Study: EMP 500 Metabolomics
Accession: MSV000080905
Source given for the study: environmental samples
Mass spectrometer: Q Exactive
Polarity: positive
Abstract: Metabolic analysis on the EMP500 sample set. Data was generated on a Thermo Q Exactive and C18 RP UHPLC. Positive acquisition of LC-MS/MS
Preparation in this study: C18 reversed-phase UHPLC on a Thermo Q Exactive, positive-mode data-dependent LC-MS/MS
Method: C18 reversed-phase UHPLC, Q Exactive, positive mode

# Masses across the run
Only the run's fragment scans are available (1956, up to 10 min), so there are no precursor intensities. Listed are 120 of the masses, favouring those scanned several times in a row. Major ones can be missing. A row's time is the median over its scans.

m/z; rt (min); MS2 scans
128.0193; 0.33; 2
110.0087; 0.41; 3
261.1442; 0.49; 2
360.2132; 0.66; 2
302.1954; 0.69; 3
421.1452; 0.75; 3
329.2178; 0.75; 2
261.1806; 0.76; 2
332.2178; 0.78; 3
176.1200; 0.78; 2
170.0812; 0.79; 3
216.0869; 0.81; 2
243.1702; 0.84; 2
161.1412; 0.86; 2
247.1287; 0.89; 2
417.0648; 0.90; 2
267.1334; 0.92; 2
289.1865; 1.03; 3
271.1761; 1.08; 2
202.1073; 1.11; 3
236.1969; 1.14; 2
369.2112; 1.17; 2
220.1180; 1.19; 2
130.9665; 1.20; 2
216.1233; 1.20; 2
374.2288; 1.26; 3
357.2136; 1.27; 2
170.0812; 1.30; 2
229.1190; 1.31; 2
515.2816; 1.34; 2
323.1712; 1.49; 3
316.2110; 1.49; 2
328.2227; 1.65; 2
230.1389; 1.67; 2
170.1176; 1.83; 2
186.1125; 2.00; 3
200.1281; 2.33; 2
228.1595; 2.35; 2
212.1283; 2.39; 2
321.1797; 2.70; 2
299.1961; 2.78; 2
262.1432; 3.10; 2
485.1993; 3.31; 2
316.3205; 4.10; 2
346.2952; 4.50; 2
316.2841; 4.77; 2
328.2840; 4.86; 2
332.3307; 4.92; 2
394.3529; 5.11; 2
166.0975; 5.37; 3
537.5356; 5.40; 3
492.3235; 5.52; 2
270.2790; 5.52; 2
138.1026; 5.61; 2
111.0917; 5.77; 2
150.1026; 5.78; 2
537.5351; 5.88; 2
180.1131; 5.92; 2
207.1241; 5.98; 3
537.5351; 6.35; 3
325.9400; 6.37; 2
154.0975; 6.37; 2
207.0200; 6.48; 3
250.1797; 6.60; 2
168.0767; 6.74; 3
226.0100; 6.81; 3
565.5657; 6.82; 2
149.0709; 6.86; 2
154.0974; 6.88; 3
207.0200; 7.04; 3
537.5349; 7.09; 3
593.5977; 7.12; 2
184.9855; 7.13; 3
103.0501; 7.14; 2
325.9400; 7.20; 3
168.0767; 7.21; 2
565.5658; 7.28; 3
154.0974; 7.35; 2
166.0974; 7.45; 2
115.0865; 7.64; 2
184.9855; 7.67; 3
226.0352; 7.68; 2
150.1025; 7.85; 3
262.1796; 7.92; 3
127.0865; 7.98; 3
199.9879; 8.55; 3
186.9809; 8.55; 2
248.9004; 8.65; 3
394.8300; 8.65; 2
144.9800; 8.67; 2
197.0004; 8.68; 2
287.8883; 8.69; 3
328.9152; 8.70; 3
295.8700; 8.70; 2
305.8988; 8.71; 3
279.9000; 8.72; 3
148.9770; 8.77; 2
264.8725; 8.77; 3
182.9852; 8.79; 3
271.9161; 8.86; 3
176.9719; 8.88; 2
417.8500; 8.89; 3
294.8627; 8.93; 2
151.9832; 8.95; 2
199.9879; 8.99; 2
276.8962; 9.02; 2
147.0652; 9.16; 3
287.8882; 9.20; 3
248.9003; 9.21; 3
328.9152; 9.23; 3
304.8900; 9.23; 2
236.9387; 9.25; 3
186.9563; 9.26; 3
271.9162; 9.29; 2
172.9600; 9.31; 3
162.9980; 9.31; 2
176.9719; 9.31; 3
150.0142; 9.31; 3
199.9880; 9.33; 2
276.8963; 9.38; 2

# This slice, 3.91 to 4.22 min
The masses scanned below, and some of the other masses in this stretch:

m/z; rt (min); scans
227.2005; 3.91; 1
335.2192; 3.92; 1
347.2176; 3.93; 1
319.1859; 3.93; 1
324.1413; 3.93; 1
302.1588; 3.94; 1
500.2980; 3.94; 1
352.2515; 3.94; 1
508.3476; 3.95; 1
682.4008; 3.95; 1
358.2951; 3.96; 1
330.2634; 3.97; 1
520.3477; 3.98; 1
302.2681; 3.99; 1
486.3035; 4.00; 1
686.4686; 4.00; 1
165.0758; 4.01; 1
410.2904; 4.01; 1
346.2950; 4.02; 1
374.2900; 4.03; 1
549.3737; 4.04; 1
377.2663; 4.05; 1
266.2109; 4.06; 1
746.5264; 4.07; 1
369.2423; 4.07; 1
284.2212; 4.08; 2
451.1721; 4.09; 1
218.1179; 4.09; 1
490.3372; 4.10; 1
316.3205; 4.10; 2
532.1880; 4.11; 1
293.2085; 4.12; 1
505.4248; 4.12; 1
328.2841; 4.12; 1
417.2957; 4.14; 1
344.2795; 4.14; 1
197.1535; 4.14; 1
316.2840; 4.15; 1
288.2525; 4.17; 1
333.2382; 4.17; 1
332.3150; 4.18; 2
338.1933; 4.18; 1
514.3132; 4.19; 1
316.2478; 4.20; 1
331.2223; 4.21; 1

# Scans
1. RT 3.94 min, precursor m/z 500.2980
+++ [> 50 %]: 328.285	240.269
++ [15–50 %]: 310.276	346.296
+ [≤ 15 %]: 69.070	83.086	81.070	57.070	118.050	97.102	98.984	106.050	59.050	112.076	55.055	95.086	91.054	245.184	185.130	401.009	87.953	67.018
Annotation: Best ion formula, uncertain: C27H43NNaO6+. Another ion of the same compound would help confirm this.
Peak assignments: m/z 346.296 C19H40NO4+ (loss of C8H3NaO2) | m/z 328.285 C19H38NO3+ (loss of C8H5NaO3) | m/z 310.276 C19H36NO2+ (loss of C8H7NaO4) | m/z 240.269 C16H34N+ | m/z 118.050 C4H8NO3+ | m/z 112.076 C6H10NO+ | m/z 106.050 C3H8NO3+ | m/z 97.102 C7H13+ | m/z 95.086 C7H11+ | m/z 91.054 C7H7+ | m/z 83.086 C6H11+ | m/z 81.070 C6H9+ | m/z 69.070 C5H9+ | m/z 67.018 C4H3O+ | m/z 59.050 C3H7O+ | m/z 57.070 C4H9+ | m/z 55.055 C4H7+

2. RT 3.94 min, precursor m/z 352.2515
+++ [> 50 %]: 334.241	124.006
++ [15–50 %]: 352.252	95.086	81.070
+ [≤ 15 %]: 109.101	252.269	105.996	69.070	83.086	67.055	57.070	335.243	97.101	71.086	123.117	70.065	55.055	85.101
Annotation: Likely formula C17H37NO4S ([M+H]+, ion C17H38NO4S+). Class: Organic sulfonic acids and derivatives.
Peak assignments: m/z 352.252 C17H38NO4S+ precursor | m/z 334.241 C17H36NO3S+ (loss of H2O) | m/z 252.269 C17H34N+ | m/z 124.006 C2H6NO3S+ | m/z 123.117 C9H15+ | m/z 109.101 C8H13+ | m/z 105.996 C2H4NO2S+ | m/z 97.101 C7H13+ | m/z 95.086 C7H11+ | m/z 83.086 C6H11+ | m/z 81.070 C6H9+ | m/z 71.086 C5H11+ | m/z 70.065 C4H8N+ | m/z 69.070 C5H9+ | m/z 67.055 C5H7+ | m/z 57.070 C4H9+ | m/z 55.055 C4H7+

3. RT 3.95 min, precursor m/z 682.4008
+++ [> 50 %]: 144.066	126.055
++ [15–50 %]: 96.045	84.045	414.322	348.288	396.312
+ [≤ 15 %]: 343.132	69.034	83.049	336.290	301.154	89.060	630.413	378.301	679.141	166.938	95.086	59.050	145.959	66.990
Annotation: Best ion formula, uncertain: C32H60NO14+.
Peak assignments: m/z 414.322 C23H44NO5+ | m/z 396.312 C23H42NO4+ | m/z 343.132 C23H19O3+ | m/z 336.290 C21H38NO2+ | m/z 144.066 C6H10NO3+ | m/z 126.055 C6H8NO2+ | m/z 96.045 C5H6NO+ | m/z 84.045 C4H6NO+ | m/z 83.049 C5H7O+ | m/z 69.034 C4H5O+

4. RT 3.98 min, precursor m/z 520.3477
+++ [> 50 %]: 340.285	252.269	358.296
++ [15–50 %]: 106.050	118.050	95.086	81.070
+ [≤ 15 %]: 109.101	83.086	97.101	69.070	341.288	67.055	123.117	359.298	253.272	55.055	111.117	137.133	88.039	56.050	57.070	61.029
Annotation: Best ion formula, uncertain: C26H50NO9+.
Peak assignments: m/z 358.296 C20H40NO4+ (loss of C6H10O5) | m/z 340.285 C20H38NO3+ (loss of C6H12O6) | m/z 252.269 C17H34N+ | m/z 123.117 C9H15+ | m/z 118.050 C4H8NO3+ | m/z 109.101 C8H13+ | m/z 106.050 C3H8NO3+ | m/z 97.101 C7H13+ | m/z 95.086 C7H11+ | m/z 83.086 C6H11+ | m/z 81.070 C6H9+ | m/z 69.070 C5H9+ | m/z 67.055 C5H7+ | m/z 55.055 C4H7+

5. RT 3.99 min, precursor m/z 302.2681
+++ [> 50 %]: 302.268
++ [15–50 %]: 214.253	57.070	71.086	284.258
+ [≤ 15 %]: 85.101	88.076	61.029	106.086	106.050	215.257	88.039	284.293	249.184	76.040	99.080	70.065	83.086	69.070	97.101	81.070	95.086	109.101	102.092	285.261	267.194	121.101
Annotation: Likely formula C17H35NO3 ([M+H]+, ion C17H36NO3+).
Peak assignments: m/z 302.268 C17H36NO3+ precursor | m/z 284.258 C17H34NO2+ (loss of H2O) | m/z 214.253 C14H32N+ (loss of C3H4O3) | m/z 106.086 C4H12NO2+ (loss of C13H24O) | m/z 106.050 C3H8NO3+ (loss of C14H28) | m/z 88.076 C4H10NO+ | m/z 88.039 C3H6NO2+ | m/z 85.101 C6H13+ | m/z 71.086 C5H11+ | m/z 61.029 C2H5O2+ | m/z 57.070 C4H9+
Structure candidates for C17H35NO3 [M+H]+, most likely first: 2,3-dihydroxy-N-tetradecylpropanamide, CCCCCCCCCCCCCCNC(=O)C(O)CO: 18% | none of these: 82%

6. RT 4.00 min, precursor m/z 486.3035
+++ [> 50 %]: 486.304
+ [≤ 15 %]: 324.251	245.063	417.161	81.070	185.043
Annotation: Best ion formula, uncertain: C23H45NNaO8+. Class: Sphingolipids.
Peak assignments: m/z 486.304 C23H45NNaO8+ precursor | m/z 324.251 C17H35NNaO3+ (loss of C6H10O5) | m/z 245.063 C8H14NaO7+ | m/z 185.043 C6H10NaO5+ | m/z 81.070 C6H9+

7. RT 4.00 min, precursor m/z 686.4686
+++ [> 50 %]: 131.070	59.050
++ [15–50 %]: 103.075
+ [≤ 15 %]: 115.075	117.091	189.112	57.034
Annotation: Likely formula C33H64O13 ([M+NH4]+, ion C33H68NO13+).
Peak assignments: m/z 189.112 C9H17O4+ | m/z 131.070 C6H11O3+ | m/z 117.091 C6H13O2+ | m/z 115.075 C6H11O2+ | m/z 103.075 C5H11O2+ | m/z 59.050 C3H7O+

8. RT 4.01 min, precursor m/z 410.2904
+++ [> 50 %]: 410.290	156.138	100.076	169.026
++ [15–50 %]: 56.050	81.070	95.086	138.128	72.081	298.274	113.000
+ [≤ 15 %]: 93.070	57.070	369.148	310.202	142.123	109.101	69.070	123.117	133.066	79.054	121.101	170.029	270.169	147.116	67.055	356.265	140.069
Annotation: Best ion formula, uncertain: C23H40NO5+.
Peak assignments: m/z 410.290 C23H40NO5+ precursor | m/z 310.202 C17H28NO4+ (loss of C6H12O) | m/z 298.274 C18H36NO2+ (loss of C5H4O3) | m/z 270.169 C14H24NO4+ (loss of C9H16O) | m/z 156.138 C9H18NO+ | m/z 147.116 C11H15+ | m/z 142.123 C8H16NO+ | m/z 138.128 C9H16N+ | m/z 133.066 C9H9O+ | m/z 123.117 C9H15+ | m/z 121.101 C9H13+ | m/z 109.101 C8H13+ | m/z 100.076 C5H10NO+ | m/z 95.086 C7H11+ | m/z 93.070 C7H9+ | m/z 81.070 C6H9+ | m/z 79.054 C6H7+ | m/z 72.081 C4H10N+ | m/z 69.070 C5H9+ | m/z 67.055 C5H7+ | m/z 57.070 C4H9+ | m/z 56.050 C3H6N+

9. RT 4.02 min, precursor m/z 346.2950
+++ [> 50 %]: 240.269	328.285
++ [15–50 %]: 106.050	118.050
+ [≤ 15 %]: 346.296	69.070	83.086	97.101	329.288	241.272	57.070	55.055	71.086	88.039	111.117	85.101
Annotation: Likely formula C19H39NO4 ([M+H]+, ion C19H40NO4+).
Peak assignments: m/z 346.296 C19H40NO4+ precursor | m/z 328.285 C19H38NO3+ (loss of H2O) | m/z 240.269 C16H34N+ (loss of C3H6O4) | m/z 118.050 C4H8NO3+ | m/z 106.050 C3H8NO3+ | m/z 97.101 C7H13+ | m/z 83.086 C6H11+ | m/z 69.070 C5H9+ | m/z 57.070 C4H9+ | m/z 55.055 C4H7+

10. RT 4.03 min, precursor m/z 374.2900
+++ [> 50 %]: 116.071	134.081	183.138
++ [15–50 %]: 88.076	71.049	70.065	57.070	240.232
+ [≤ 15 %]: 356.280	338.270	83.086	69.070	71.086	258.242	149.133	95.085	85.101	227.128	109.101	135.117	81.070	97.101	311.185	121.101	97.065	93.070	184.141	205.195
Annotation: Likely formula C20H39NO5 ([M+H]+, ion C20H40NO5+).
Peak assignments: m/z 356.280 C20H38NO4+ (loss of H2O) | m/z 338.270 C20H36NO3+ (loss of 2 H2O) | m/z 258.242 C15H32NO2+ (loss of C5H8O3) | m/z 240.232 C15H30NO+ (loss of C5H10O4) | m/z 183.138 C11H19O2+ (loss of C9H21NO3) | m/z 149.133 C11H17+ | m/z 135.117 C10H15+ | m/z 134.081 C5H12NO3+ | m/z 116.071 C5H10NO2+ | m/z 109.101 C8H13+ | m/z 95.085 C7H11+ | m/z 88.076 C4H10NO+ | m/z 85.101 C6H13+ | m/z 83.086 C6H11+ | m/z 81.070 C6H9+ | m/z 71.086 C5H11+ | m/z 71.049 C4H7O+ | m/z 70.065 C4H8N+ | m/z 69.070 C5H9+ | m/z 57.070 C4H9+
Structure candidates for C20H39NO5 [M+H]+, most likely first: CCCCCCCCCCCCC(O)CC(=O)NC(CCCO)C(=O)O (in silico): 13% | none of these: 87%

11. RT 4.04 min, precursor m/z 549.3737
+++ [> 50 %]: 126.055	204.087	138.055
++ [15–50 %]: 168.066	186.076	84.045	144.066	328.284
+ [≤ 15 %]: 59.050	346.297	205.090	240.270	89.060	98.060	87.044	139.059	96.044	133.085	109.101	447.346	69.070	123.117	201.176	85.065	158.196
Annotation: Best ion formula, uncertain: C27H53N2O9+.
Peak assignments: m/z 346.297 C19H40NO4+ | m/z 328.284 C19H38NO3+ | m/z 240.270 C16H34N+ | m/z 204.087 C8H14NO5+ | m/z 186.076 C8H12NO4+ | m/z 168.066 C8H10NO3+ | m/z 144.066 C6H10NO3+ | m/z 138.055 C7H8NO2+ | m/z 126.055 C6H8NO2+ | m/z 89.060 C4H9O2+ | m/z 84.045 C4H6NO+ | m/z 59.050 C3H7O+

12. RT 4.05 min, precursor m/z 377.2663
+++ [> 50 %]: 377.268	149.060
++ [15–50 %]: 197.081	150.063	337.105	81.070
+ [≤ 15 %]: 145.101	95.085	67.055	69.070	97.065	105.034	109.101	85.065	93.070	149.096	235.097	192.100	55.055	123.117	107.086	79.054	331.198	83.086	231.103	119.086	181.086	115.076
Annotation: Ion formula C23H37O4+; adduct and structure open. This scan alone may not settle the call.
Peak assignments: m/z 377.268 C23H37O4+ precursor | m/z 235.097 C13H15O4+ (loss of C10H22) | m/z 197.081 C10H13O4+ (loss of C13H24) | m/z 181.086 C10H13O3+ (loss of C13H24O) | m/z 149.096 C10H13O+ | m/z 149.060 C9H9O2+ | m/z 145.101 C11H13+ | m/z 123.117 C9H15+ | m/z 119.086 C9H11+ | m/z 115.076 C6H11O2+ | m/z 109.101 C8H13+ | m/z 107.086 C8H11+ | m/z 105.034 C7H5O+ | m/z 97.065 C6H9O+ | m/z 95.085 C7H11+ | m/z 93.070 C7H9+ | m/z 85.065 C5H9O+ | m/z 83.086 C6H11+ | m/z 81.070 C6H9+ | m/z 79.054 C6H7+ | m/z 69.070 C5H9+ | m/z 67.055 C5H7+ | m/z 55.055 C4H7+

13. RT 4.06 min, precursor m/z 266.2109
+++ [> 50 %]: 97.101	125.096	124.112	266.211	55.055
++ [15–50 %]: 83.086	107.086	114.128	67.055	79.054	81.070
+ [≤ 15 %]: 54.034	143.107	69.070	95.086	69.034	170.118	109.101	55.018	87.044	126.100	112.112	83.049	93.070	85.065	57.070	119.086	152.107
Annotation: Ion formula C16H28NO2+; adduct and structure open.
Peak assignments: m/z 266.211 C16H28NO2+ precursor | m/z 170.118 C9H16NO2+ (loss of C7H12) | m/z 143.107 C8H15O2+ (loss of C8H13N) | m/z 125.096 C8H13O+ (loss of C8H15NO) | m/z 124.112 C8H14N+ (loss of C8H14O2) | m/z 114.128 C7H16N+ (loss of C9H12O2) | m/z 109.101 C8H13+ (loss of C8H15NO2) | m/z 107.086 C8H11+ (loss of C8H17NO2) | m/z 97.101 C7H13+ (loss of C9H15NO2) | m/z 95.086 C7H11+ (loss of C9H17NO2) | m/z 83.086 C6H11+ (loss of C10H17NO2) | m/z 81.070 C6H9+ (loss of C10H19NO2) | m/z 79.054 C6H7+ (loss of C10H21NO2) | m/z 69.070 C5H9+ (loss of C11H19NO2) | m/z 69.034 C4H5O+ (loss of C12H23NO) | m/z 67.055 C5H7+ (loss of C11H21NO2) | m/z 55.055 C4H7+ | m/z 55.018 C3H3O+ | m/z 54.034 C3H4N+

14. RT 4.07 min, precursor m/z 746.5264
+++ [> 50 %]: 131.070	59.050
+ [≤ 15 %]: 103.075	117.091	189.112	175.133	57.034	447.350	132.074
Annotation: Likely formula C36H72O14 ([M+NH4]+, ion C36H76NO14+). Class: Organooxygen compounds.
Peak assignments: m/z 189.112 C9H17O4+ | m/z 131.070 C6H11O3+ | m/z 117.091 C6H13O2+ | m/z 103.075 C5H11O2+ | m/z 59.050 C3H7O+
Structure candidates for C36H72O14 [M+NH4]+, most likely first: CC(O)COC(C)COC(C)COC(C)COC(C)COC(C)COC(C)COC(C)COC(C)COC(C)COC(C)COCCC(=O)O: 16% | none of these: 84%

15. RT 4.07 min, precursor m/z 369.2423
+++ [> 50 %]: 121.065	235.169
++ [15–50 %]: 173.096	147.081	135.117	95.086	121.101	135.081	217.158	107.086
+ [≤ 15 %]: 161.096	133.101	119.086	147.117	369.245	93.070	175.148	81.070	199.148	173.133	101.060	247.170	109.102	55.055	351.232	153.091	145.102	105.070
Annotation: Ion formula C24H33O3+; adduct and structure open.
Peak assignments: m/z 369.245 C24H33O3+ precursor | m/z 351.232 C24H31O2+ (loss of H2O) | m/z 247.170 C16H23O2+ (loss of C8H10O) | m/z 235.169 C15H23O2+ (loss of C9H10O) | m/z 217.158 C15H21O+ (loss of C9H12O2) | m/z 199.148 C15H19+ (loss of C9H14O3) | m/z 175.148 C13H19+ (loss of C11H14O3) | m/z 173.133 C13H17+ (loss of C11H16O3) | m/z 173.096 C12H13O+ (loss of C12H20O2) | m/z 161.096 C11H13O+ | m/z 153.091 C9H13O2+ | m/z 147.117 C11H15+ | m/z 147.081 C10H11O+ | m/z 145.102 C11H13+ | m/z 135.117 C10H15+ | m/z 135.081 C9H11O+ | m/z 133.101 C10H13+ | m/z 121.101 C9H13+ | m/z 121.065 C8H9O+ | m/z 119.086 C9H11+ | m/z 109.102 C8H13+ | m/z 107.086 C8H11+ | m/z 105.070 C8H9+ | m/z 101.060 C5H9O2+ | m/z 95.086 C7H11+ | m/z 93.070 C7H9+ | m/z 81.070 C6H9+ | m/z 55.055 C4H7+
Structure candidates, most likely first: 3-Oxochola-1,4,6-trien-24-oic acid, CC(CCC(=O)O)C1CCC2C3C=CC4=CC(=O)C=CC4(C)C3CCC12C as [M+H]+: 13% | 7alpha-Hydroxy-3-oxochola-1,4-dien-24-oic Acid, CC(CCC(=O)O)C1CCC2C3C(O)CC4=CC(=O)C=CC4(C)C3CCC12C as [M+H-H2O]+: 12% | none of these: 75%

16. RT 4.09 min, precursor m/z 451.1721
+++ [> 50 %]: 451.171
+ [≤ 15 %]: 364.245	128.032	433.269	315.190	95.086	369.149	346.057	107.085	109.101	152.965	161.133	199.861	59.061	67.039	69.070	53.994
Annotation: Best ion formula, uncertain: C24H28NaO7+. Another ion of the same compound would help confirm this.

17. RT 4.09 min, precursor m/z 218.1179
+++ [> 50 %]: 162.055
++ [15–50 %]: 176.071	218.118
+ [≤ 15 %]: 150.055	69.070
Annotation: Ion formula C13H16NO2+; adduct and structure open.
Peak assignments: m/z 218.118 C13H16NO2+ precursor | m/z 176.071 C10H10NO2+ (loss of C3H6) | m/z 162.055 C9H8NO2+ (loss of C4H8) | m/z 150.055 C8H8NO2+ (loss of C5H8)

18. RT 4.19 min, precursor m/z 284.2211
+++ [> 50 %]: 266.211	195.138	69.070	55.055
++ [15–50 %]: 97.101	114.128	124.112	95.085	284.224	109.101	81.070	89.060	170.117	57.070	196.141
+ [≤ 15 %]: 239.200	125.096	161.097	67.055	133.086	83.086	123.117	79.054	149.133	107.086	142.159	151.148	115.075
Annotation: Ion formula C16H30NO3+; adduct and structure open.
Peak assignments: m/z 284.224 C16H30NO3+ precursor | m/z 266.211 C16H28NO2+ (loss of H2O) | m/z 239.200 C15H27O2+ (loss of CH3NO) | m/z 195.138 C12H19O2+ (loss of C4H11NO) | m/z 170.117 C9H16NO2+ (loss of C7H14O) | m/z 151.148 C11H19+ (loss of C5H11NO3) | m/z 149.133 C11H17+ (loss of C5H13NO3) | m/z 142.159 C9H20N+ (loss of C7H10O3) | m/z 125.096 C8H13O+ (loss of C8H17NO2) | m/z 124.112 C8H14N+ (loss of C8H16O3) | m/z 123.117 C9H15+ (loss of C7H15NO3) | m/z 115.075 C6H11O2+ (loss of C10H19NO) | m/z 114.128 C7H16N+ (loss of C9H14O3) | m/z 109.101 C8H13+ (loss of C8H17NO3) | m/z 107.086 C8H11+ (loss of C8H19NO3) | m/z 97.101 C7H13+ (loss of C9H17NO3) | m/z 95.085 C7H11+ (loss of C9H19NO3) | m/z 83.086 C6H11+ | m/z 81.070 C6H9+ | m/z 79.054 C6H7+ | m/z 69.070 C5H9+ | m/z 67.055 C5H7+ | m/z 57.070 C4H9+ | m/z 55.055 C4H7+

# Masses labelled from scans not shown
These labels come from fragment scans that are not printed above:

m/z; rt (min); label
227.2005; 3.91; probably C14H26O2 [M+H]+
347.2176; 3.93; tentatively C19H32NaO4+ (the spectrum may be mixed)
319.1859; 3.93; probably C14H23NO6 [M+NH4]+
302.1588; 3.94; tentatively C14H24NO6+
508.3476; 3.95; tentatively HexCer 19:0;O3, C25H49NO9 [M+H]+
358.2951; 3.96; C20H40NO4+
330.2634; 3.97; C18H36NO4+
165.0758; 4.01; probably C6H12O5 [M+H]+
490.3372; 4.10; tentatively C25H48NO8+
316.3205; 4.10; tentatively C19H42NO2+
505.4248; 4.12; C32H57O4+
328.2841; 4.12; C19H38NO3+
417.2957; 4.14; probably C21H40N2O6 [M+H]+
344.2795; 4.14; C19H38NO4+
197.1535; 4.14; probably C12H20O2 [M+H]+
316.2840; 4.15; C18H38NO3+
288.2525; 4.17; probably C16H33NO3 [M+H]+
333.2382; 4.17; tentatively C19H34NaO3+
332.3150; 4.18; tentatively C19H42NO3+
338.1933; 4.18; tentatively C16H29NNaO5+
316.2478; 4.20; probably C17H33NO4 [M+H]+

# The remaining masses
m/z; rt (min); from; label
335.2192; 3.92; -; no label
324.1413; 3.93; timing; probably [M+Na]+ of the molecule that gives 319.1859 (C14H23NO6)
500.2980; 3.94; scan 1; tentatively C27H43NNaO6+
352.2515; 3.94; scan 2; probably C17H37NO4S [M+H]+
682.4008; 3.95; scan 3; tentatively C32H60NO14+
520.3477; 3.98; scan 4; tentatively C26H50NO9+
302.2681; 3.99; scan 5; probably C17H35NO3 [M+H]+
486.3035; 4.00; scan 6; tentatively C23H45NNaO8+
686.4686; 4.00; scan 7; probably C33H64O13 [M+NH4]+
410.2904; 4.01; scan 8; tentatively C23H40NO5+
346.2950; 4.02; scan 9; probably C19H39NO4 [M+H]+
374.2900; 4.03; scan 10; probably C20H39NO5 [M+H]+
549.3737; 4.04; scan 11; tentatively C27H53N2O9+
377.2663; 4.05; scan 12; probably C23H37O4+
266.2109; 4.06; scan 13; C16H28NO2+
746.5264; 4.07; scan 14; probably C36H72O14 [M+NH4]+
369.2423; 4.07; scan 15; C24H33O3+
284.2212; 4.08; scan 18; C16H30NO3+
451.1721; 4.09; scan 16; tentatively C24H28NaO7+
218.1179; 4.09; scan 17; C13H16NO2+
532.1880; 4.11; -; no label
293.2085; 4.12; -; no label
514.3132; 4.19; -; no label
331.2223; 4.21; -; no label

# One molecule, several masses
- At 3.93 min, 2 masses probably come from one molecule, C14H23NO6: 319.1859 [M+NH4]+ and 324.1413 [M+Na]+.